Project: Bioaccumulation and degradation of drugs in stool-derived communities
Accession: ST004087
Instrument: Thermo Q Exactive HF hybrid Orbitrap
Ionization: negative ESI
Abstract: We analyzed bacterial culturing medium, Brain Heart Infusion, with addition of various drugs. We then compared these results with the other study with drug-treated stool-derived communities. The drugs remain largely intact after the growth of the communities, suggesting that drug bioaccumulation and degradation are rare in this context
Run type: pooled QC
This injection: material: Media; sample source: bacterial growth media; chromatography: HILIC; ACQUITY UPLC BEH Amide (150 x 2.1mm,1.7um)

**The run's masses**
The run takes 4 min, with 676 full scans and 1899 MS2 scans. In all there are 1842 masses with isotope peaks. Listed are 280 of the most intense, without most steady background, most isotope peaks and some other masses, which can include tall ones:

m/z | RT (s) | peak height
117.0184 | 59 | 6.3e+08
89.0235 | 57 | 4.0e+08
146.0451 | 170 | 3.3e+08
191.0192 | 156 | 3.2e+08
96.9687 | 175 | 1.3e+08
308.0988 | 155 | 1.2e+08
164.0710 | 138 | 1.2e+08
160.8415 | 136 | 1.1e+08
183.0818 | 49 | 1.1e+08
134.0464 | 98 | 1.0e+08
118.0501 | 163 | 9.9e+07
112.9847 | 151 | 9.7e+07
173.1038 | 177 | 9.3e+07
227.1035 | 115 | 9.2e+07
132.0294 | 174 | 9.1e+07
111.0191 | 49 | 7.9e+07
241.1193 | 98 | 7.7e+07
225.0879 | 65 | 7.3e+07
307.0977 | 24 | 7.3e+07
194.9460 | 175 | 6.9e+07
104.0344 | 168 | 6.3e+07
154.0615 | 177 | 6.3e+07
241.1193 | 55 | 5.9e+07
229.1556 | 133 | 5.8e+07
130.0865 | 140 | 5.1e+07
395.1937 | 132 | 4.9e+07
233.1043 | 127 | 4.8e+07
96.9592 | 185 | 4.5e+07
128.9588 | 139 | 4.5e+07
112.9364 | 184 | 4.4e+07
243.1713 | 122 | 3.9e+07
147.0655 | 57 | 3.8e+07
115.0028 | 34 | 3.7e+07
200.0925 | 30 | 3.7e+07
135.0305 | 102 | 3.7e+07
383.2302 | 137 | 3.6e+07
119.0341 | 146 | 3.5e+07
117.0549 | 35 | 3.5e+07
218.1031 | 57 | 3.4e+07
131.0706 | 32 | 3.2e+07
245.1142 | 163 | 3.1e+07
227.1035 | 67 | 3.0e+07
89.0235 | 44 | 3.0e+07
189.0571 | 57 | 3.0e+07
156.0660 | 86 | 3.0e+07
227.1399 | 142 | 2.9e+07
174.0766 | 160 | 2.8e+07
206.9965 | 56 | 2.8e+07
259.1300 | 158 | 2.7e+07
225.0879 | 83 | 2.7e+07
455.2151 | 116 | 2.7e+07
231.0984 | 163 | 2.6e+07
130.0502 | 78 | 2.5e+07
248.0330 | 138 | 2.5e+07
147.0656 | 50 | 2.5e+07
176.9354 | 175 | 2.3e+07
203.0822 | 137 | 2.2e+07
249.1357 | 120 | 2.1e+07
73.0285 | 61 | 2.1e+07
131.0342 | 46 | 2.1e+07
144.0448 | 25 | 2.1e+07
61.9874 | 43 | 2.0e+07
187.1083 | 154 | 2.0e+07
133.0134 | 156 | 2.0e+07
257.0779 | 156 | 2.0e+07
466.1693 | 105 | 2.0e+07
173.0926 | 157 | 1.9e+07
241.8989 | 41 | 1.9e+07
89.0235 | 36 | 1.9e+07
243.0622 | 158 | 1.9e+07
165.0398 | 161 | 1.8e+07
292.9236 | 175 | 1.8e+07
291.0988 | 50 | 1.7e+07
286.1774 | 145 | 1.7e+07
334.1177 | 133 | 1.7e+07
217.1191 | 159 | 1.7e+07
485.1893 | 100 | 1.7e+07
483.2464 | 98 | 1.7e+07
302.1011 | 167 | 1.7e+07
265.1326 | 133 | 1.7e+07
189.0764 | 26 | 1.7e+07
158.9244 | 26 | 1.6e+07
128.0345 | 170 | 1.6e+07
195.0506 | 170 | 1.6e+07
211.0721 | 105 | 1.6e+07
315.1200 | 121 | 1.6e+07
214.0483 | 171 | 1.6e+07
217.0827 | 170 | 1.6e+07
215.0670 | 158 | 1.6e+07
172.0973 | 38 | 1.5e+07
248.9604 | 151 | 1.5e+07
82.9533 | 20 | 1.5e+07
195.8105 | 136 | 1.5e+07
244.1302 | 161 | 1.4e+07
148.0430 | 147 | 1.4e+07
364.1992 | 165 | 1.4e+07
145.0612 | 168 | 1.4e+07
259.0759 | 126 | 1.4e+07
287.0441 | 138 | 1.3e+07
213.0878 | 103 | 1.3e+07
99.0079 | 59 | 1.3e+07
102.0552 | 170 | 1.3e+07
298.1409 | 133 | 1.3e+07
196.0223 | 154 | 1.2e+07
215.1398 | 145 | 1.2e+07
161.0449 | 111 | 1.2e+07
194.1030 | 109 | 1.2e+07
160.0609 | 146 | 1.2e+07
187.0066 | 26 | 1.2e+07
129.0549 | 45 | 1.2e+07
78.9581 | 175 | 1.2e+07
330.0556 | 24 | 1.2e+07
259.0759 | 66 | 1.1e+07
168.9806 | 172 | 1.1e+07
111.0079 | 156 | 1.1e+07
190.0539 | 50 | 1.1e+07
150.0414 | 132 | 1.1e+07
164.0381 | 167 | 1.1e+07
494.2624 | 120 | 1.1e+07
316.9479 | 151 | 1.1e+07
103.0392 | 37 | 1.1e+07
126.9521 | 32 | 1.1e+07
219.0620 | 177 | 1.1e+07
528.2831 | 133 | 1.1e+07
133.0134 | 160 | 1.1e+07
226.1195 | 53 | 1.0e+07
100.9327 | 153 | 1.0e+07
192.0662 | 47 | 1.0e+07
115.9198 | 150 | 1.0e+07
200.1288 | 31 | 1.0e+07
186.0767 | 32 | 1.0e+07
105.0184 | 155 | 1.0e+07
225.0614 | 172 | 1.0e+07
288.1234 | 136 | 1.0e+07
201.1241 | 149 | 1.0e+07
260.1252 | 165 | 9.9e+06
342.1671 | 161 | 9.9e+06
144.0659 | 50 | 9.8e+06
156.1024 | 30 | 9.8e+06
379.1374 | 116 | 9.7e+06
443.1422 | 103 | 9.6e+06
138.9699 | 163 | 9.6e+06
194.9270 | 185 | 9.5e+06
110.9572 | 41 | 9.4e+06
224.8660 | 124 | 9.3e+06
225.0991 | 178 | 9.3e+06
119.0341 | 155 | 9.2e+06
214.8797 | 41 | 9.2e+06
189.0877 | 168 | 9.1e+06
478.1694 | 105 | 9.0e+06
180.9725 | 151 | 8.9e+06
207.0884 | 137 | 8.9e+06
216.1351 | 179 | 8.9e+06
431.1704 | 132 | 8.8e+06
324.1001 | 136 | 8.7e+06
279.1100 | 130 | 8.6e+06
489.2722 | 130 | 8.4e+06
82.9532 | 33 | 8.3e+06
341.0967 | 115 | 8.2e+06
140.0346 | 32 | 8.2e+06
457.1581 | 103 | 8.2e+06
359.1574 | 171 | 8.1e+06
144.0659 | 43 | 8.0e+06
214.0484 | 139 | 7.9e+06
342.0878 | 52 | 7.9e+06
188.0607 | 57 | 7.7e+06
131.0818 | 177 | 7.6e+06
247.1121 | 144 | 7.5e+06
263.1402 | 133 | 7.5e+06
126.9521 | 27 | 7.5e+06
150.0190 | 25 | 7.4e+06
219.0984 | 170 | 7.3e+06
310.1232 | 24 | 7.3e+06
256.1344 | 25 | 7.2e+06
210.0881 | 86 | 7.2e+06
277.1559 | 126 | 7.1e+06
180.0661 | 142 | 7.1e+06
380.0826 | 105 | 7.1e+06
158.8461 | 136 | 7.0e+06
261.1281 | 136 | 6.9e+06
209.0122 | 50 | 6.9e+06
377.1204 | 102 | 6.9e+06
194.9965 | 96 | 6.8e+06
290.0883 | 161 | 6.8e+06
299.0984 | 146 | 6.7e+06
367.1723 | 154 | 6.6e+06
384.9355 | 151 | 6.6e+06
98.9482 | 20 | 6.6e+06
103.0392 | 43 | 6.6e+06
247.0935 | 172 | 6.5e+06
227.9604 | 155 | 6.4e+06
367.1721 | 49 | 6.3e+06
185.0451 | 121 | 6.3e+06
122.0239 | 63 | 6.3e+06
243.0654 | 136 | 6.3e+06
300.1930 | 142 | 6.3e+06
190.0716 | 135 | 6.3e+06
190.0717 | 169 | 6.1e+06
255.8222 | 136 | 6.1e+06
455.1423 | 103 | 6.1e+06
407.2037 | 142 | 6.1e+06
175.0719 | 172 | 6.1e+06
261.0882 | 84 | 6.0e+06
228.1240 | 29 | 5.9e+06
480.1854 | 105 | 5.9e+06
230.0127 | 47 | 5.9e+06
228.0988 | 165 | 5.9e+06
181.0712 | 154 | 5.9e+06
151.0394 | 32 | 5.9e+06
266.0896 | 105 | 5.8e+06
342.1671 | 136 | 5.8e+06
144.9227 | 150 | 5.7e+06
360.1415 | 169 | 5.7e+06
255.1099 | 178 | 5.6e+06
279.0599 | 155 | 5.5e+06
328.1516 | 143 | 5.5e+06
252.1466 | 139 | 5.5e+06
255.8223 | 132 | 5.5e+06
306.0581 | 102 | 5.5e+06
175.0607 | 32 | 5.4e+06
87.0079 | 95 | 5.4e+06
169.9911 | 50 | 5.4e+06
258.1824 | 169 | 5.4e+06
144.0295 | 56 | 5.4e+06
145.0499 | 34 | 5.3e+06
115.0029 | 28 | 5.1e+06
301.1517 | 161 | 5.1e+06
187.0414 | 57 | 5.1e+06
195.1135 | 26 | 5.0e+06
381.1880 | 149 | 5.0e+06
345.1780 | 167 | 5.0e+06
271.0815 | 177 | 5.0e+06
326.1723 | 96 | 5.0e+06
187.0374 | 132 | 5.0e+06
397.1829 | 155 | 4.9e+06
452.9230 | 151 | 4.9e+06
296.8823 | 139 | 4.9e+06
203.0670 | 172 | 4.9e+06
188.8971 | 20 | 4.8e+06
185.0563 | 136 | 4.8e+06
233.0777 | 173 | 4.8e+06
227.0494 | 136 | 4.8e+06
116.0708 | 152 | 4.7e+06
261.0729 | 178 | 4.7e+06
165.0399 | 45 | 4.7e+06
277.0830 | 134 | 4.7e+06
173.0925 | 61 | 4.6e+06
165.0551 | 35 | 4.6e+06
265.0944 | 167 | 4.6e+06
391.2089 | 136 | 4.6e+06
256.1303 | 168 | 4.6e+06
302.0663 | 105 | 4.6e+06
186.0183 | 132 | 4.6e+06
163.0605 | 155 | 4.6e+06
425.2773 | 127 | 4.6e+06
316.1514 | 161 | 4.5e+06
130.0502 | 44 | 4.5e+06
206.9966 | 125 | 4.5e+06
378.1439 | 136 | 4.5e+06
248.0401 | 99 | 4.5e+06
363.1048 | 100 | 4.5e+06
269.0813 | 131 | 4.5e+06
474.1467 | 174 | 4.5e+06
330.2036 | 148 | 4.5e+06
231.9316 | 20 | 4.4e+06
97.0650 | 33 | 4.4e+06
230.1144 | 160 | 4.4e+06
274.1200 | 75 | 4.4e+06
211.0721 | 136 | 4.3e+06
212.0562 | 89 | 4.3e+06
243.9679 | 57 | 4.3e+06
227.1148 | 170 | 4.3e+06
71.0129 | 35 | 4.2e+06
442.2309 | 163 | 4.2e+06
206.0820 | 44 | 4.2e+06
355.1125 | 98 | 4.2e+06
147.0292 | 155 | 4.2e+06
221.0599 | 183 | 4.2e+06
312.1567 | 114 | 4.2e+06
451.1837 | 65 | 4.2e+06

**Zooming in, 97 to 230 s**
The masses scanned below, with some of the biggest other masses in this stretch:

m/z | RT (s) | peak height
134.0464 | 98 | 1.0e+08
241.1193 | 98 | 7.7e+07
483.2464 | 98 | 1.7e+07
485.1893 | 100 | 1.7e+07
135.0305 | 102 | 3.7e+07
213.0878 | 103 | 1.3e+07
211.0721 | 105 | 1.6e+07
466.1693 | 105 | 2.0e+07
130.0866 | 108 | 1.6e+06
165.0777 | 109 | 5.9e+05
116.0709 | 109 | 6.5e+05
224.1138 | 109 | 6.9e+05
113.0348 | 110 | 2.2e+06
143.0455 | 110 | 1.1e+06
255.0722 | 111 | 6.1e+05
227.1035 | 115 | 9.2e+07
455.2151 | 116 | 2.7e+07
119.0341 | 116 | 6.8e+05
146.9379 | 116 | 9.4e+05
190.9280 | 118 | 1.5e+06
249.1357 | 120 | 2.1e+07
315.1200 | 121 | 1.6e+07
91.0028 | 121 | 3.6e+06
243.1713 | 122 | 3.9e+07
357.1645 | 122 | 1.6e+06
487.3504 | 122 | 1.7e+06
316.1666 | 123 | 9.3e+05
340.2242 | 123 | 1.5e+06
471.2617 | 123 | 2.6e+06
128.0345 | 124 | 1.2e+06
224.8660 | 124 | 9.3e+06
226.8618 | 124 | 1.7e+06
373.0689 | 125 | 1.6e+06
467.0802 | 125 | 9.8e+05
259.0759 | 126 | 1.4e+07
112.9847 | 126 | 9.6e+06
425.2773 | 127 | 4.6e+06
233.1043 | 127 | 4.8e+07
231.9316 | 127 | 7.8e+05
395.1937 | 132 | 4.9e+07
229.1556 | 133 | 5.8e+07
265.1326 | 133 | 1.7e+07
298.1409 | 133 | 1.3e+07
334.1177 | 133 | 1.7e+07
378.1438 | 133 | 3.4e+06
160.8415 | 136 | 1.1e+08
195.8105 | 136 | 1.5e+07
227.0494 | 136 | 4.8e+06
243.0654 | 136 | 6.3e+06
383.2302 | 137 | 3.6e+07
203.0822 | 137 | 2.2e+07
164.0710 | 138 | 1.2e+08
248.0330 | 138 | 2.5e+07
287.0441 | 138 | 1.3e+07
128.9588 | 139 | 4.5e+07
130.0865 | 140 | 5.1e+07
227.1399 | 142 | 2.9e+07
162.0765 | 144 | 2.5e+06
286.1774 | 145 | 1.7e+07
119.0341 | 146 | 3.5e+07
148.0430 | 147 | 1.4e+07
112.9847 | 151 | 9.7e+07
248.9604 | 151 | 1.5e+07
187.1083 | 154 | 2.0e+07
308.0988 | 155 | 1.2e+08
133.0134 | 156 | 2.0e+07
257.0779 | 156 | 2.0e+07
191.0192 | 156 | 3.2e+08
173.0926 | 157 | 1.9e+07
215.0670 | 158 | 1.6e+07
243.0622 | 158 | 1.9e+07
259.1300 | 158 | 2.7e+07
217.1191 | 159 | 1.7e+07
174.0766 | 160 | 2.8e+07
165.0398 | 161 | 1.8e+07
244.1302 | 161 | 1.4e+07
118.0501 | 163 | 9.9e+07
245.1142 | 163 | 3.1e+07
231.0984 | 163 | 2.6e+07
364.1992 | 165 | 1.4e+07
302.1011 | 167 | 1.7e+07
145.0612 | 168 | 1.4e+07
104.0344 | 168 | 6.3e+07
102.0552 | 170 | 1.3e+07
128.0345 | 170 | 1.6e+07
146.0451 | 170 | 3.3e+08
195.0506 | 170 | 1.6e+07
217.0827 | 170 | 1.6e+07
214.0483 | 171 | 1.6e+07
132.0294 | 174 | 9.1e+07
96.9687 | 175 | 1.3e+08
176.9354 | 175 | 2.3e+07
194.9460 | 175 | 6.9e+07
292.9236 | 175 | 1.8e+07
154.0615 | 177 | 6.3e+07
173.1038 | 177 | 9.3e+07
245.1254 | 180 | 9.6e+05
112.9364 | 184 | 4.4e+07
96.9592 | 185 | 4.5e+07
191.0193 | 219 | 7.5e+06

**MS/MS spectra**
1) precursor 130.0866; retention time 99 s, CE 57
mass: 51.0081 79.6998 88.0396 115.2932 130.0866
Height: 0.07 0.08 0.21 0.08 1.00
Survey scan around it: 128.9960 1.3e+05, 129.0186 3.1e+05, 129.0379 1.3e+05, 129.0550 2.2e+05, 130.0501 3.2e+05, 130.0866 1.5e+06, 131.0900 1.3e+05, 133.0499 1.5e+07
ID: Tentative composition C6H12NO2-. A better scan would help confirm this.

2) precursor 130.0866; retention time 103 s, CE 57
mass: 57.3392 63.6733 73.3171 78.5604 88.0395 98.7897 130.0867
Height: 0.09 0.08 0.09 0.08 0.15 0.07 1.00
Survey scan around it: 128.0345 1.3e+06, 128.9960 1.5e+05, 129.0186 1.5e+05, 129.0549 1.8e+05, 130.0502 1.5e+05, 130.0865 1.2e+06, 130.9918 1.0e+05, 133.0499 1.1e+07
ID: Composition C6H12NO2-; not identified further. A better scan would help confirm this.

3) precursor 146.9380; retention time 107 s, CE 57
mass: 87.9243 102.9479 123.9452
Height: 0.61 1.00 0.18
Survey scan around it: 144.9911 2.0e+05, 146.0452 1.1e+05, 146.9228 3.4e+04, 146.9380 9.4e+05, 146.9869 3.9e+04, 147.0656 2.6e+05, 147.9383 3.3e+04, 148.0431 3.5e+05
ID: Likely inorganic or metal-containing ion. Estimated probability 0.80.

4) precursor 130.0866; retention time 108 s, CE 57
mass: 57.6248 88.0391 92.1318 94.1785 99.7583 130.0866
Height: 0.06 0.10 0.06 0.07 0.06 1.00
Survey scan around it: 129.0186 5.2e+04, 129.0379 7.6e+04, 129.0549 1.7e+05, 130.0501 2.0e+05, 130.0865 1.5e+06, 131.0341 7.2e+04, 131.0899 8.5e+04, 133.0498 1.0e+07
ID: Tentative composition C6H12NO2-. A better scan would help confirm this.

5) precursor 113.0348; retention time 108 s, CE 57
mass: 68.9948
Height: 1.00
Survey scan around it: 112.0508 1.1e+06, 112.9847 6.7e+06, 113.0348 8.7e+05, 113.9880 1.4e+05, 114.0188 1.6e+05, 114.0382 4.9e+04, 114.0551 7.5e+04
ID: Composition C4H5N2O2-; not identified further. May be an in-source fragment. Some main peaks are unassigned, so the spectrum may be mixed. The spectrum may be mixed.

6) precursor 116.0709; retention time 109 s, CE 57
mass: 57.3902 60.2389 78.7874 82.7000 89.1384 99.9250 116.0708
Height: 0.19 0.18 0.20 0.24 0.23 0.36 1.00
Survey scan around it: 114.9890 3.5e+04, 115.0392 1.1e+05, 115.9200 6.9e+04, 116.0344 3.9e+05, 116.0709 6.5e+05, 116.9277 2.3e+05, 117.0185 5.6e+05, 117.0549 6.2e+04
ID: Tentative composition C5H10NO2-. A better scan would help confirm this. Some main peaks are unassigned, so the spectrum may be mixed.

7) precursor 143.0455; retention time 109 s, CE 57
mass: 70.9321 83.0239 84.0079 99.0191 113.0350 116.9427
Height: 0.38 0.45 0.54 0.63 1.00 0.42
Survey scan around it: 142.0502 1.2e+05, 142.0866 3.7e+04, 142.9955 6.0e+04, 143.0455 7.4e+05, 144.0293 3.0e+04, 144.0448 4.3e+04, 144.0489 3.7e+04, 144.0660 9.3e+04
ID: Tentative composition C5H7N2O3-. Estimated probability 0.80.
Peak formulas, by exact mass:
83.0239 C3H3N2O-
84.0079 C3H2NO2-
99.0191 C3H3N2O2-
113.0350 C4H5N2O2-

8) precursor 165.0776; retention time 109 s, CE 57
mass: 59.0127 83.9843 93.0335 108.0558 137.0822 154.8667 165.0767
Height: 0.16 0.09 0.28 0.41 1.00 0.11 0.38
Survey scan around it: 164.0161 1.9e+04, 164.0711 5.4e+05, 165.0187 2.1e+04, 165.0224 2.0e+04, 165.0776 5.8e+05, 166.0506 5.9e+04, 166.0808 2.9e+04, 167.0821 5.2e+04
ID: Tentatively 4-amino-5-formamidomethyl-2-methylpyrimidine, Cc1ncc(CNC=O)c(N)n1 (C7H10N4O, [M-H]-). Estimated probability 0.50.
Ranked candidates for C7H10N4O [M-H]-:
4-amino-5-formamidomethyl-2-methylpyrimidine, Cc1ncc(CNC=O)c(N)n1, p=0.50
other, p=0.50
Peak formulas, by exact mass:
108.0558 C5H6N3-
137.0822 C6H9N4-
165.0767 C7H9N4O- precursor

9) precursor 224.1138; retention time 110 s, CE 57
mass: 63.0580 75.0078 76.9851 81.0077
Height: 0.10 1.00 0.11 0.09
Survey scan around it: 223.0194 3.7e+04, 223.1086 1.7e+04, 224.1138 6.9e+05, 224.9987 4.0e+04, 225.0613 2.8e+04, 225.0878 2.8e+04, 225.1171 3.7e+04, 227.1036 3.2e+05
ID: Tentative composition C8H18NO6-. Estimated probability 0.83.
Peak formulas, by exact mass:
75.0078 C2H3O3-

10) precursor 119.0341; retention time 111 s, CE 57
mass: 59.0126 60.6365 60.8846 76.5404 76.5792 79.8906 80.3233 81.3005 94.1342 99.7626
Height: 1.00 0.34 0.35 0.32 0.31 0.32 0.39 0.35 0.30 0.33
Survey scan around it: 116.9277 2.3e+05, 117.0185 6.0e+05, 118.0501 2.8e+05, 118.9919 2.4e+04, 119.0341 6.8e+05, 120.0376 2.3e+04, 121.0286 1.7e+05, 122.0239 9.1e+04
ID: Composition C4H7O4-; not identified further. A better scan would help confirm this. Some main peaks are unassigned, so the spectrum may be mixed.

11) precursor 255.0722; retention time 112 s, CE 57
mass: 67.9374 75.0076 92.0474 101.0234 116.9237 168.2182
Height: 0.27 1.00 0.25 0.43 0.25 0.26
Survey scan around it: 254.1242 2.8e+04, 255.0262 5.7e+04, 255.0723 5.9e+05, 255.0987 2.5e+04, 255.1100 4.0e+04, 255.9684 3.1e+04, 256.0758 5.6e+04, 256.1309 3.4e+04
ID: Tentative composition C8H15O9-. A better scan would help confirm this. Estimated probability 0.69.
Peak formulas, by exact mass:
75.0076 C2H3O3-
101.0234 C4H5O3-

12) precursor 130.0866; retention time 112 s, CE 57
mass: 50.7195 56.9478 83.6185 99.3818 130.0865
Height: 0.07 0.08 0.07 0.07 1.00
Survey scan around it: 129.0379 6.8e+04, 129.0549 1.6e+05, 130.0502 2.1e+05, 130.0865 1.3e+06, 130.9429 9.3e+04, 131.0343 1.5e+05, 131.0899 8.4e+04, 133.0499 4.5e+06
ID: Tentative composition C6H12NO2-. A better scan would help confirm this.

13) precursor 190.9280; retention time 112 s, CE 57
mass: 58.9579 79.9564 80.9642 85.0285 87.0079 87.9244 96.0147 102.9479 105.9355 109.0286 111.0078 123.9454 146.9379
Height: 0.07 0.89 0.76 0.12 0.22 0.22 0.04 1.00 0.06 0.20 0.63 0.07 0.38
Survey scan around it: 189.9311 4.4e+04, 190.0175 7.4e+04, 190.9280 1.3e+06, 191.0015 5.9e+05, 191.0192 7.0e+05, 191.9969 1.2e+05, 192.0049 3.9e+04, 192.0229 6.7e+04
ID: Likely inorganic or metal-containing ion. Estimated probability 0.80. The spectrum may be mixed.

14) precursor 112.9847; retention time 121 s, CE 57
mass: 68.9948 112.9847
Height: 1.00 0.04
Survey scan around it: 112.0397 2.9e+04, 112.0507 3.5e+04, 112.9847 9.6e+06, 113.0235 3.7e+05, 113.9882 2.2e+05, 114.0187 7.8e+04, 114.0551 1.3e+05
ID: [M-H]- of C2HF3O2, probably Trifluoroacetic acid, O=C(O)C(F)(F)F. Estimated probability 0.77. Class: Carboxylic acids and derivatives. A better scan would help confirm this.
Ranked candidates for C2HF3O2 [M-H]-:
Trifluoroacetic acid, O=C(O)C(F)(F)F, p=0.77
other, p=0.23
Peak formulas, by exact mass:
68.9948 CF3-
112.9847 C2F3O2- precursor

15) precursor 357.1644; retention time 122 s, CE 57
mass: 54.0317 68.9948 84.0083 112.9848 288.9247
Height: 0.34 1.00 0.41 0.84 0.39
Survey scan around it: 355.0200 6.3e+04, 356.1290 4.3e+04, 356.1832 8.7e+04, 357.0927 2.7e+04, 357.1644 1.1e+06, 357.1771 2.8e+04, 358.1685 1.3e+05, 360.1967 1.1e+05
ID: Tentative composition C14H24F3N2O5-. This ion alone may not settle the call. Estimated probability 0.85.
Peak formulas, by exact mass:
68.9948 CF3-
112.9848 C2F3O2-

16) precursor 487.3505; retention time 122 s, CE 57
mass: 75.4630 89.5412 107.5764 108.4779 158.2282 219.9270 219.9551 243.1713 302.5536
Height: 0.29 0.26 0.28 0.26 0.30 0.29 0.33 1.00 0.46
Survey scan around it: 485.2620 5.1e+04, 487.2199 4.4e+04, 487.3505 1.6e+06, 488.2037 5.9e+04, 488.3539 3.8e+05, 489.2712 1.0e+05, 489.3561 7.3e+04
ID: Composition C24H47N4O6-; not identified further. This ion alone may not settle the call. Some main peaks are unassigned, so the spectrum may be mixed.

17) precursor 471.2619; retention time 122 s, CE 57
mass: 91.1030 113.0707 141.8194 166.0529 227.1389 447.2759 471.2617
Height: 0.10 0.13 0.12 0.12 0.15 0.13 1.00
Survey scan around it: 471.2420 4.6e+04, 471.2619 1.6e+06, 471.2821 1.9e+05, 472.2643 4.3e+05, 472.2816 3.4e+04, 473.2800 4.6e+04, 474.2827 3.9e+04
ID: Tentative composition C25H35N4O5-. This ion alone may not settle the call. Estimated probability 0.51.
Peak formulas, by exact mass:
113.0707 C5H9N2O-
227.1389 C11H19N2O3-
471.2617 C25H35N4O5- precursor

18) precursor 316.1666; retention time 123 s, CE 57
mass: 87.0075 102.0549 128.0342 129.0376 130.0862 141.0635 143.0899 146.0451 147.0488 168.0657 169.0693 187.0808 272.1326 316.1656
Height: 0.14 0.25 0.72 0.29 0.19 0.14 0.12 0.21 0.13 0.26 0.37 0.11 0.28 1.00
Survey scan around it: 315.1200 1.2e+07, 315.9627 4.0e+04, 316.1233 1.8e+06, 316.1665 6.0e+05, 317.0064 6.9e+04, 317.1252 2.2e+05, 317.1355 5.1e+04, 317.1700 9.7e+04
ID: Tentative composition C17H22N3O3-. The spectrum may be mixed.

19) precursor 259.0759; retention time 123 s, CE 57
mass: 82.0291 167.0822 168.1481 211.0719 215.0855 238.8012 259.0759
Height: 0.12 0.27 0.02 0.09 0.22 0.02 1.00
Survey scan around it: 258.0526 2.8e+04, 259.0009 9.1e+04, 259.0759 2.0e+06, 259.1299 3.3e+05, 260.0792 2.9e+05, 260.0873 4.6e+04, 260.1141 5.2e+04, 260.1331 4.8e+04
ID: [M-H]- of C10H16N2O4S; probably PyroGlu-Met, CSCCC(NC(=O)C1CCC(=O)N1)C(=O)O or a near isomer. Estimated probability 0.71.
Peak formulas, by exact mass:
82.0291 C4H4NO-
167.0822 C8H11N2O2-
211.0719 C9H11N2O4-
215.0855 C9H15N2O2S-
259.0759 C10H15N2O4S- precursor

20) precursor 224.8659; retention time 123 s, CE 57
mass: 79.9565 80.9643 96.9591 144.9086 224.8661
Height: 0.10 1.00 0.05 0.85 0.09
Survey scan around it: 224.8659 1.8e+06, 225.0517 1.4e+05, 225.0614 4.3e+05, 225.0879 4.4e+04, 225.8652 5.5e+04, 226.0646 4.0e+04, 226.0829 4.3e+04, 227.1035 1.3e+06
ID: Likely inorganic or metal-containing ion. Estimated probability 0.80.

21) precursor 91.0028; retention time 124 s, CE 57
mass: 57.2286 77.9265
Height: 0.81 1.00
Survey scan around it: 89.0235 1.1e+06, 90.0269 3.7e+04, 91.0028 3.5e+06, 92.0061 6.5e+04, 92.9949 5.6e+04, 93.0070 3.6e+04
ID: Likely inorganic or metal-containing ion. A better scan would help confirm this. Estimated probability 0.78.

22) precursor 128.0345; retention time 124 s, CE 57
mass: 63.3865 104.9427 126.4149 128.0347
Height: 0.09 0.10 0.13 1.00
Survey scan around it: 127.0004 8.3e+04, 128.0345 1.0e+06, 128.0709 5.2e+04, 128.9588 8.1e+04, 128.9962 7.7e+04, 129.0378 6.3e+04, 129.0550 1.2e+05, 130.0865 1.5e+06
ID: Tentative composition C5H6NO3-. A better scan would help confirm this.

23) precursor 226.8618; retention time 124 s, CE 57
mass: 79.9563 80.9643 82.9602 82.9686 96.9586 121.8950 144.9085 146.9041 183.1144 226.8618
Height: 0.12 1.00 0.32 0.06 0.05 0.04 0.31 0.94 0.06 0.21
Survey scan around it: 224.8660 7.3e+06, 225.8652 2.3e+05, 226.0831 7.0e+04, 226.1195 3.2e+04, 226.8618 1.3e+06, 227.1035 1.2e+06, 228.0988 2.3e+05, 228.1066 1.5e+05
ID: Likely inorganic or metal-containing ion. Estimated probability 0.80. The spectrum may be mixed.

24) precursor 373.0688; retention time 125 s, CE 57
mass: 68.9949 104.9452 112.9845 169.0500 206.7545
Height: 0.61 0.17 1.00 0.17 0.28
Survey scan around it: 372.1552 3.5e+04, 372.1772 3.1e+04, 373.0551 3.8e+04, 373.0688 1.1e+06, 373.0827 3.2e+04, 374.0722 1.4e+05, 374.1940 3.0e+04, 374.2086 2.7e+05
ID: Elutes with scan 19, and the two masses fit one molecule, C10H16N2O4S, as [M-H]- there and [M+CF3COO]- here. Tentatively PyroGlu-Met, CSCCC(NC(=O)C1CCC(=O)N1)C(=O)O or a related isomer (C10H16N2O4S, [M+CF3COO]-). Estimated probability 0.66. Class: Carboxylic acids and derivatives. This ion alone may not settle the call.
Peak formulas, by exact mass:
68.9949 CF3-
112.9845 C2F3O2-

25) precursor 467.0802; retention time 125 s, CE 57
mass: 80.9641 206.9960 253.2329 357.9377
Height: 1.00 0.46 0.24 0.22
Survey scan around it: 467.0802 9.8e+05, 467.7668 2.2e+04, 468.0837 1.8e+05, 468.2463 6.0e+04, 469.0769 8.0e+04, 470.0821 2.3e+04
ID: Likely inorganic or metal-containing ion. A better scan would help confirm this. Estimated probability 0.78.

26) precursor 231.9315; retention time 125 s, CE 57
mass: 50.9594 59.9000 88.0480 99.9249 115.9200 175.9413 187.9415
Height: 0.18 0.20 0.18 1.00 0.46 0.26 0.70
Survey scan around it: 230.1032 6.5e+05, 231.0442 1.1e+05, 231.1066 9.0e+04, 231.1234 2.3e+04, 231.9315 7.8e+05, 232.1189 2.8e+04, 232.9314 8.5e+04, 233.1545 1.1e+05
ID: Likely inorganic or metal-containing ion. Estimated probability 0.80.

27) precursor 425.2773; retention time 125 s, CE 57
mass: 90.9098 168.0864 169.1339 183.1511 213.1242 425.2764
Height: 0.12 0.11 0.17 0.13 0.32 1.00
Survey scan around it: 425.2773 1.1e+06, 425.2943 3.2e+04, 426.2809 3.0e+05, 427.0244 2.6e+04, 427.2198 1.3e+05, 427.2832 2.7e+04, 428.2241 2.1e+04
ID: Tentative composition C21H37N4O5-. Estimated probability 0.67.
Ranked candidates for C21H38N4O5 [M-H]-:
CC(C)CC(NC(=O)C(N)C(C)C)C(=O)N1CCCC1C(=O)NC(C(=O)O)C(C)C, p=0.37
other, p=0.63
Peak formulas, by exact mass:
168.0864 C5H14NO5-
169.1339 C9H17N2O-
213.1242 C10H17N2O3-
425.2764 C21H37N4O5- precursor

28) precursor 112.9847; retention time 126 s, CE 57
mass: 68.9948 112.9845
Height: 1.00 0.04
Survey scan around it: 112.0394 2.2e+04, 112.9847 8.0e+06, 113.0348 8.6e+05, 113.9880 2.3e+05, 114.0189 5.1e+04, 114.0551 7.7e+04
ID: [M-H]- of C2HF3O2, probably Trifluoroacetic acid, O=C(O)C(F)(F)F. Estimated probability 0.77. Class: Carboxylic acids and derivatives. A better scan would help confirm this.
Ranked candidates for C2HF3O2 [M-H]-:
Trifluoroacetic acid, O=C(O)C(F)(F)F, p=0.77
other, p=0.23
Peak formulas, by exact mass:
68.9948 CF3-
112.9845 C2F3O2- precursor

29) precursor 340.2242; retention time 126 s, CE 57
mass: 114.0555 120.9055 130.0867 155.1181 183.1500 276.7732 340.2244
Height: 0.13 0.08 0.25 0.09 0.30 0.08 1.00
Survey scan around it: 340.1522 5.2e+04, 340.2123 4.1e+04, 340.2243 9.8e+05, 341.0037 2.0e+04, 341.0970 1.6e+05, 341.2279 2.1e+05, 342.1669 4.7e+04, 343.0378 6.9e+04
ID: [M-H]- of C17H31N3O4; probably diprotin A, CCC(C)C(N)C(=O)N1CCCC1C(=O)NC(C(=O)O)C(C)CC or a near isomer. Estimated probability 0.83.
Ranked candidates for C17H31N3O4 [M-H]-:
diprotin A, CCC(C)C(N)C(=O)N1CCCC1C(=O)NC(C(=O)O)C(C)CC, p=0.18
Leu-Pro-Ile, CCC(C)C(NC(=O)C1CCCN1C(=O)C(N)CC(C)C)C(=O)O, p=0.05
other, p=0.77
Peak formulas, by exact mass:
114.0555 C5H8NO2-
130.0867 C6H12NO2-
155.1181 C8H15N2O-
183.1500 C10H19N2O-
340.2244 C17H30N3O4- precursor

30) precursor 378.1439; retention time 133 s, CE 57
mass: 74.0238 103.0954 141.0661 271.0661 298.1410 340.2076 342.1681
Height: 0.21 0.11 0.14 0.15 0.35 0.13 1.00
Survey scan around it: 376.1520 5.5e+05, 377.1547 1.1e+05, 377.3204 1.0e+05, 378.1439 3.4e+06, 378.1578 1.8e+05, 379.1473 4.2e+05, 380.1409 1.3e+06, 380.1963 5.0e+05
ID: Composition C15H25ClN3O6-; not identified further. This ion alone may not settle the call.

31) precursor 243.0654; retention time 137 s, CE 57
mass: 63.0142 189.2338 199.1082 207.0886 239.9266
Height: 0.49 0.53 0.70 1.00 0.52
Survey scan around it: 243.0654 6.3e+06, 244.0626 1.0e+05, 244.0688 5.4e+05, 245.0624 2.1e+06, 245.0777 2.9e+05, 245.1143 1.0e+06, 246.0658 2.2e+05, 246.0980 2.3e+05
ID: Composition C9H12ClN4O2-; not identified further. This ion alone may not settle the call. Some main peaks are unassigned, so the spectrum may be mixed.

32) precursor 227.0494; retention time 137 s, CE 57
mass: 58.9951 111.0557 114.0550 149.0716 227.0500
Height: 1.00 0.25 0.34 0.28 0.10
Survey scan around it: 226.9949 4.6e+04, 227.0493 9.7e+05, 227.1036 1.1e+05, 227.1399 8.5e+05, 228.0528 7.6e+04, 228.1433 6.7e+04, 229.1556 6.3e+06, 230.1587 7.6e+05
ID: Ion C9H11N2O3S-, likely [M-H]- of C9H12N2O3S; structure open. A better scan would help confirm this. Estimated probability 0.92. The spectrum may be mixed.
Peak formulas, by exact mass:
58.9951 C2H3S-
111.0557 C5H7N2O-
114.0550 C5H8NO2-
149.0716 C8H9N2O-
227.0500 C9H11N2O3S- precursor

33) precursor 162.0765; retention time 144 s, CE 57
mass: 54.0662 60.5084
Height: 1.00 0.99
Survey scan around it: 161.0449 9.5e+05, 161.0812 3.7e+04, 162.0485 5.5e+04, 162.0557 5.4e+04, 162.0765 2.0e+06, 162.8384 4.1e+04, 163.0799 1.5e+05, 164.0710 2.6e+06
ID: Tentative composition C6H12NO4-. This ion alone may not settle the call. Some main peaks are unassigned, so the spectrum may be mixed.

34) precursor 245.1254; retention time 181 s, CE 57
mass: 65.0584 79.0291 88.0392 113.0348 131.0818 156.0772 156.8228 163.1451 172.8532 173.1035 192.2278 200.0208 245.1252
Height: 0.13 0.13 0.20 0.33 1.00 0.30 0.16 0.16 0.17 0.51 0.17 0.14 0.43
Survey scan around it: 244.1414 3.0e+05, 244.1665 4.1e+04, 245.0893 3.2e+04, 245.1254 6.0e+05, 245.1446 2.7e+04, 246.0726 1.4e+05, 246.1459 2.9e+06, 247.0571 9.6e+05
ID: Tentative composition C9H17N4O4-. Estimated probability 0.84. Class: Carboxylic acids and derivatives.
Peak formulas, by exact mass:
79.0291 C4H3N2-
88.0392 C3H6NO2-
113.0348 C4H5N2O2-
131.0818 C5H11N2O2-
156.0772 C6H10N3O2-
173.1035 C6H13N4O2-
245.1252 C9H17N4O4- precursor

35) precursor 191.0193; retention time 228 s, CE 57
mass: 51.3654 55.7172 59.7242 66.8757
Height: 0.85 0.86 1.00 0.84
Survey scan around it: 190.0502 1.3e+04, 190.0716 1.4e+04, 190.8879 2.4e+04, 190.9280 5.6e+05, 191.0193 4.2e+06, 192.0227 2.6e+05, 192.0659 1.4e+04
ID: Composition C6H7O7-; not identified further. A better scan would help confirm this. Some main peaks are unassigned, so the spectrum may be mixed.

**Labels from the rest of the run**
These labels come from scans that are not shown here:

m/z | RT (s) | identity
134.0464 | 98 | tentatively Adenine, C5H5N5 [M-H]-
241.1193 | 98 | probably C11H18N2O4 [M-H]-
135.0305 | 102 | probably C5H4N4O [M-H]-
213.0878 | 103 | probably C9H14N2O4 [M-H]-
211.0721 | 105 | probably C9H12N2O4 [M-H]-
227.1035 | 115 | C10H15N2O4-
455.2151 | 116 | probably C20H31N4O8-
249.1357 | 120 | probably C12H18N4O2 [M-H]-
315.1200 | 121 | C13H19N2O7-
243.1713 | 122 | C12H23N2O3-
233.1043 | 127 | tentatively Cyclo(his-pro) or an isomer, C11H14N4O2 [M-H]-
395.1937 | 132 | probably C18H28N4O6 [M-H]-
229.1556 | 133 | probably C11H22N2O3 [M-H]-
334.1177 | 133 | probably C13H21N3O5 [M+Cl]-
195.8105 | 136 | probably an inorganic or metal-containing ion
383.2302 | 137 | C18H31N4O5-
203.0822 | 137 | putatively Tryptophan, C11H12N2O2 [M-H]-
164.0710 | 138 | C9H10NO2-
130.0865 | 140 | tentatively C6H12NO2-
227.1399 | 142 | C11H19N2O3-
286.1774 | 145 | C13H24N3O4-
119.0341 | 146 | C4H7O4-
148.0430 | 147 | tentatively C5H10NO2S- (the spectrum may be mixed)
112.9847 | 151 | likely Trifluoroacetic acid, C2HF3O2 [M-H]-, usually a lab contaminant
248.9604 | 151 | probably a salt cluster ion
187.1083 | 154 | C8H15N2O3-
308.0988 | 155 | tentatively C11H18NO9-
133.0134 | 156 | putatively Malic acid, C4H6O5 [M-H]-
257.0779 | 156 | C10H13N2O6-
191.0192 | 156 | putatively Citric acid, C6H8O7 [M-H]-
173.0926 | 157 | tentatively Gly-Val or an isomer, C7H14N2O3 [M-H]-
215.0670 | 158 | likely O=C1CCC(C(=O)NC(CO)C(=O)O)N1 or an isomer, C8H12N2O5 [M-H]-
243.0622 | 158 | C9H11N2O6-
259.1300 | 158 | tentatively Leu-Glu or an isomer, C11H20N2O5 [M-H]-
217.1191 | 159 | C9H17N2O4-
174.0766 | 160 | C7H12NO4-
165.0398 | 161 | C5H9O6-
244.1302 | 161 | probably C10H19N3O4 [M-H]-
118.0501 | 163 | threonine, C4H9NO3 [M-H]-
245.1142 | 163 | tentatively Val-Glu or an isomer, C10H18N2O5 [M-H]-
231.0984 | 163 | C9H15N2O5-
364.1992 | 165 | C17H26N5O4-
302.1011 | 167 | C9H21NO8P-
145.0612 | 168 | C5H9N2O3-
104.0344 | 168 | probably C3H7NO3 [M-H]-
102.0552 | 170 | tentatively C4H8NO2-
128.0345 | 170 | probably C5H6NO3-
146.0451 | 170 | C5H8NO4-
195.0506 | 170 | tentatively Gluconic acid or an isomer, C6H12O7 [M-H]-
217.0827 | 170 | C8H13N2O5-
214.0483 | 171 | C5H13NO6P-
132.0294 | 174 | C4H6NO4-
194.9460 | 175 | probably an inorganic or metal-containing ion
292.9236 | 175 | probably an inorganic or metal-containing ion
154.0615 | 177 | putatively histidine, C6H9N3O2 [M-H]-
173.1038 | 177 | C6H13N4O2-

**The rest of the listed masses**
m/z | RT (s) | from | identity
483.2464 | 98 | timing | probably [2M-H]- of the molecule that gives 241.1193 (C11H18N2O4)
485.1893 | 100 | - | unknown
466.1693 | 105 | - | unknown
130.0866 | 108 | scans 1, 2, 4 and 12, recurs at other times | tentatively C6H12NO2- (perhaps background, or a peak's tail)
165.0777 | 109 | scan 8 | tentatively 4-amino-5-formamidomethyl-2-methylpyrimidine, C7H10N4O [M-H]-
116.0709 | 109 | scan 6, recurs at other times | tentatively C5H10NO2- (the spectrum may be mixed) (perhaps background, or a peak's tail)
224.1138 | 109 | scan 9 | tentatively C8H18NO6-
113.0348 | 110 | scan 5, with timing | C4H5N2O2-, probably an in-source fragment of the molecule that gives 143.0455 (tentatively C5H7N2O3-)
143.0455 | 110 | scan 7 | tentatively C5H7N2O3-
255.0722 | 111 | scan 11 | tentatively C8H15O9-
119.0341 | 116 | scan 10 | probably C4H7O4- (the spectrum may be mixed)
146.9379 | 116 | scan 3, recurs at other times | probably an inorganic or metal-containing ion (perhaps background, or a peak's tail)
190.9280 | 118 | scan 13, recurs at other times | probably an inorganic or metal-containing ion (perhaps background, or a peak's tail)
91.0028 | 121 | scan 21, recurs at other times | probably an inorganic or metal-containing ion (perhaps background, or a peak's tail)
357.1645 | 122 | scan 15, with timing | probably [M+CF3COO]- of the molecule that gives 243.1713 (C12H24N2O3)
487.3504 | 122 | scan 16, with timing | probably [2M-H]- of the molecule that gives 243.1713 (C12H24N2O3)
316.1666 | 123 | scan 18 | tentatively C17H22N3O3- (the spectrum may be mixed)
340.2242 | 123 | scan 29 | likely diprotin A or an isomer, C17H31N3O4 [M-H]-
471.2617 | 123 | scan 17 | tentatively C25H35N4O5-
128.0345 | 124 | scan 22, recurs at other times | tentatively C5H6NO3- (perhaps background, or a peak's tail)
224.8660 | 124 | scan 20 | probably an inorganic or metal-containing ion
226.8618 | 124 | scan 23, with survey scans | probably an isotope peak of 224.8660
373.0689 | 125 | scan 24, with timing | probably [M+CF3COO]- of the molecule that gives 259.0759 (likely PyroGlu-Met or an isomer)
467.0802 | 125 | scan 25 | probably an inorganic or metal-containing ion
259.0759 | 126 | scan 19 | likely PyroGlu-Met or an isomer, C10H16N2O4S [M-H]-
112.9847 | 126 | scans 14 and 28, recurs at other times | likely Trifluoroacetic acid, C2HF3O2 [M-H]-, usually a lab contaminant (perhaps background, or a peak's tail)
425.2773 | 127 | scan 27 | tentatively C21H37N4O5-
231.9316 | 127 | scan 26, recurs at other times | probably an inorganic or metal-containing ion (perhaps background, or a peak's tail)
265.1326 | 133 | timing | probably [M+Cl]- of the molecule that gives 229.1556 (C11H22N2O3)
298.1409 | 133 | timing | probably [M-H]- of the molecule that gives 334.1177 (C13H21N3O5)
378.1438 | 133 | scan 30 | probably C15H25ClN3O6-
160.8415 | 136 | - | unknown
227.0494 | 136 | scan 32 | probably C9H12N2O3S [M-H]- (the spectrum may be mixed)
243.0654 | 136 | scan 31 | probably C9H12ClN4O2- (the spectrum may be mixed)
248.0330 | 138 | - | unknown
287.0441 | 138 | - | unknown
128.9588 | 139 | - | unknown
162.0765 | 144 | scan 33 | tentatively C6H12NO4- (the spectrum may be mixed)
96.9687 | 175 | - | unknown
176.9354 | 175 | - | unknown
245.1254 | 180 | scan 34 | tentatively C9H17N4O4-
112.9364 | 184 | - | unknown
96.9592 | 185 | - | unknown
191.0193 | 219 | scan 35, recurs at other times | probably C6H7O7- (the spectrum may be mixed) (perhaps background, or a peak's tail)

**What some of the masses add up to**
- At 98 s, 2 masses probably come from one molecule, C11H18N2O4: 241.1193 [M-H]- and 483.2464 [2M-H]-.
- At 122 s, 3 masses probably come from one molecule, C12H24N2O3: 243.1713 [M-H]-, 357.1645 [M+CF3COO]- and 487.3504 [2M-H]-.
- At 126 s, 2 masses probably come from one molecule, likely PyroGlu-Met or an isomer (C10H16N2O4S): 259.0759 [M-H]- and 373.0689 [M+CF3COO]-.
- At 133 s, 2 masses probably come from one molecule, C11H22N2O3: 229.1556 [M-H]- and 265.1326 [M+Cl]-.
- At 133 s, 2 masses probably come from one molecule, C13H21N3O5: 334.1177 [M+Cl]- and 298.1409 [M-H]-.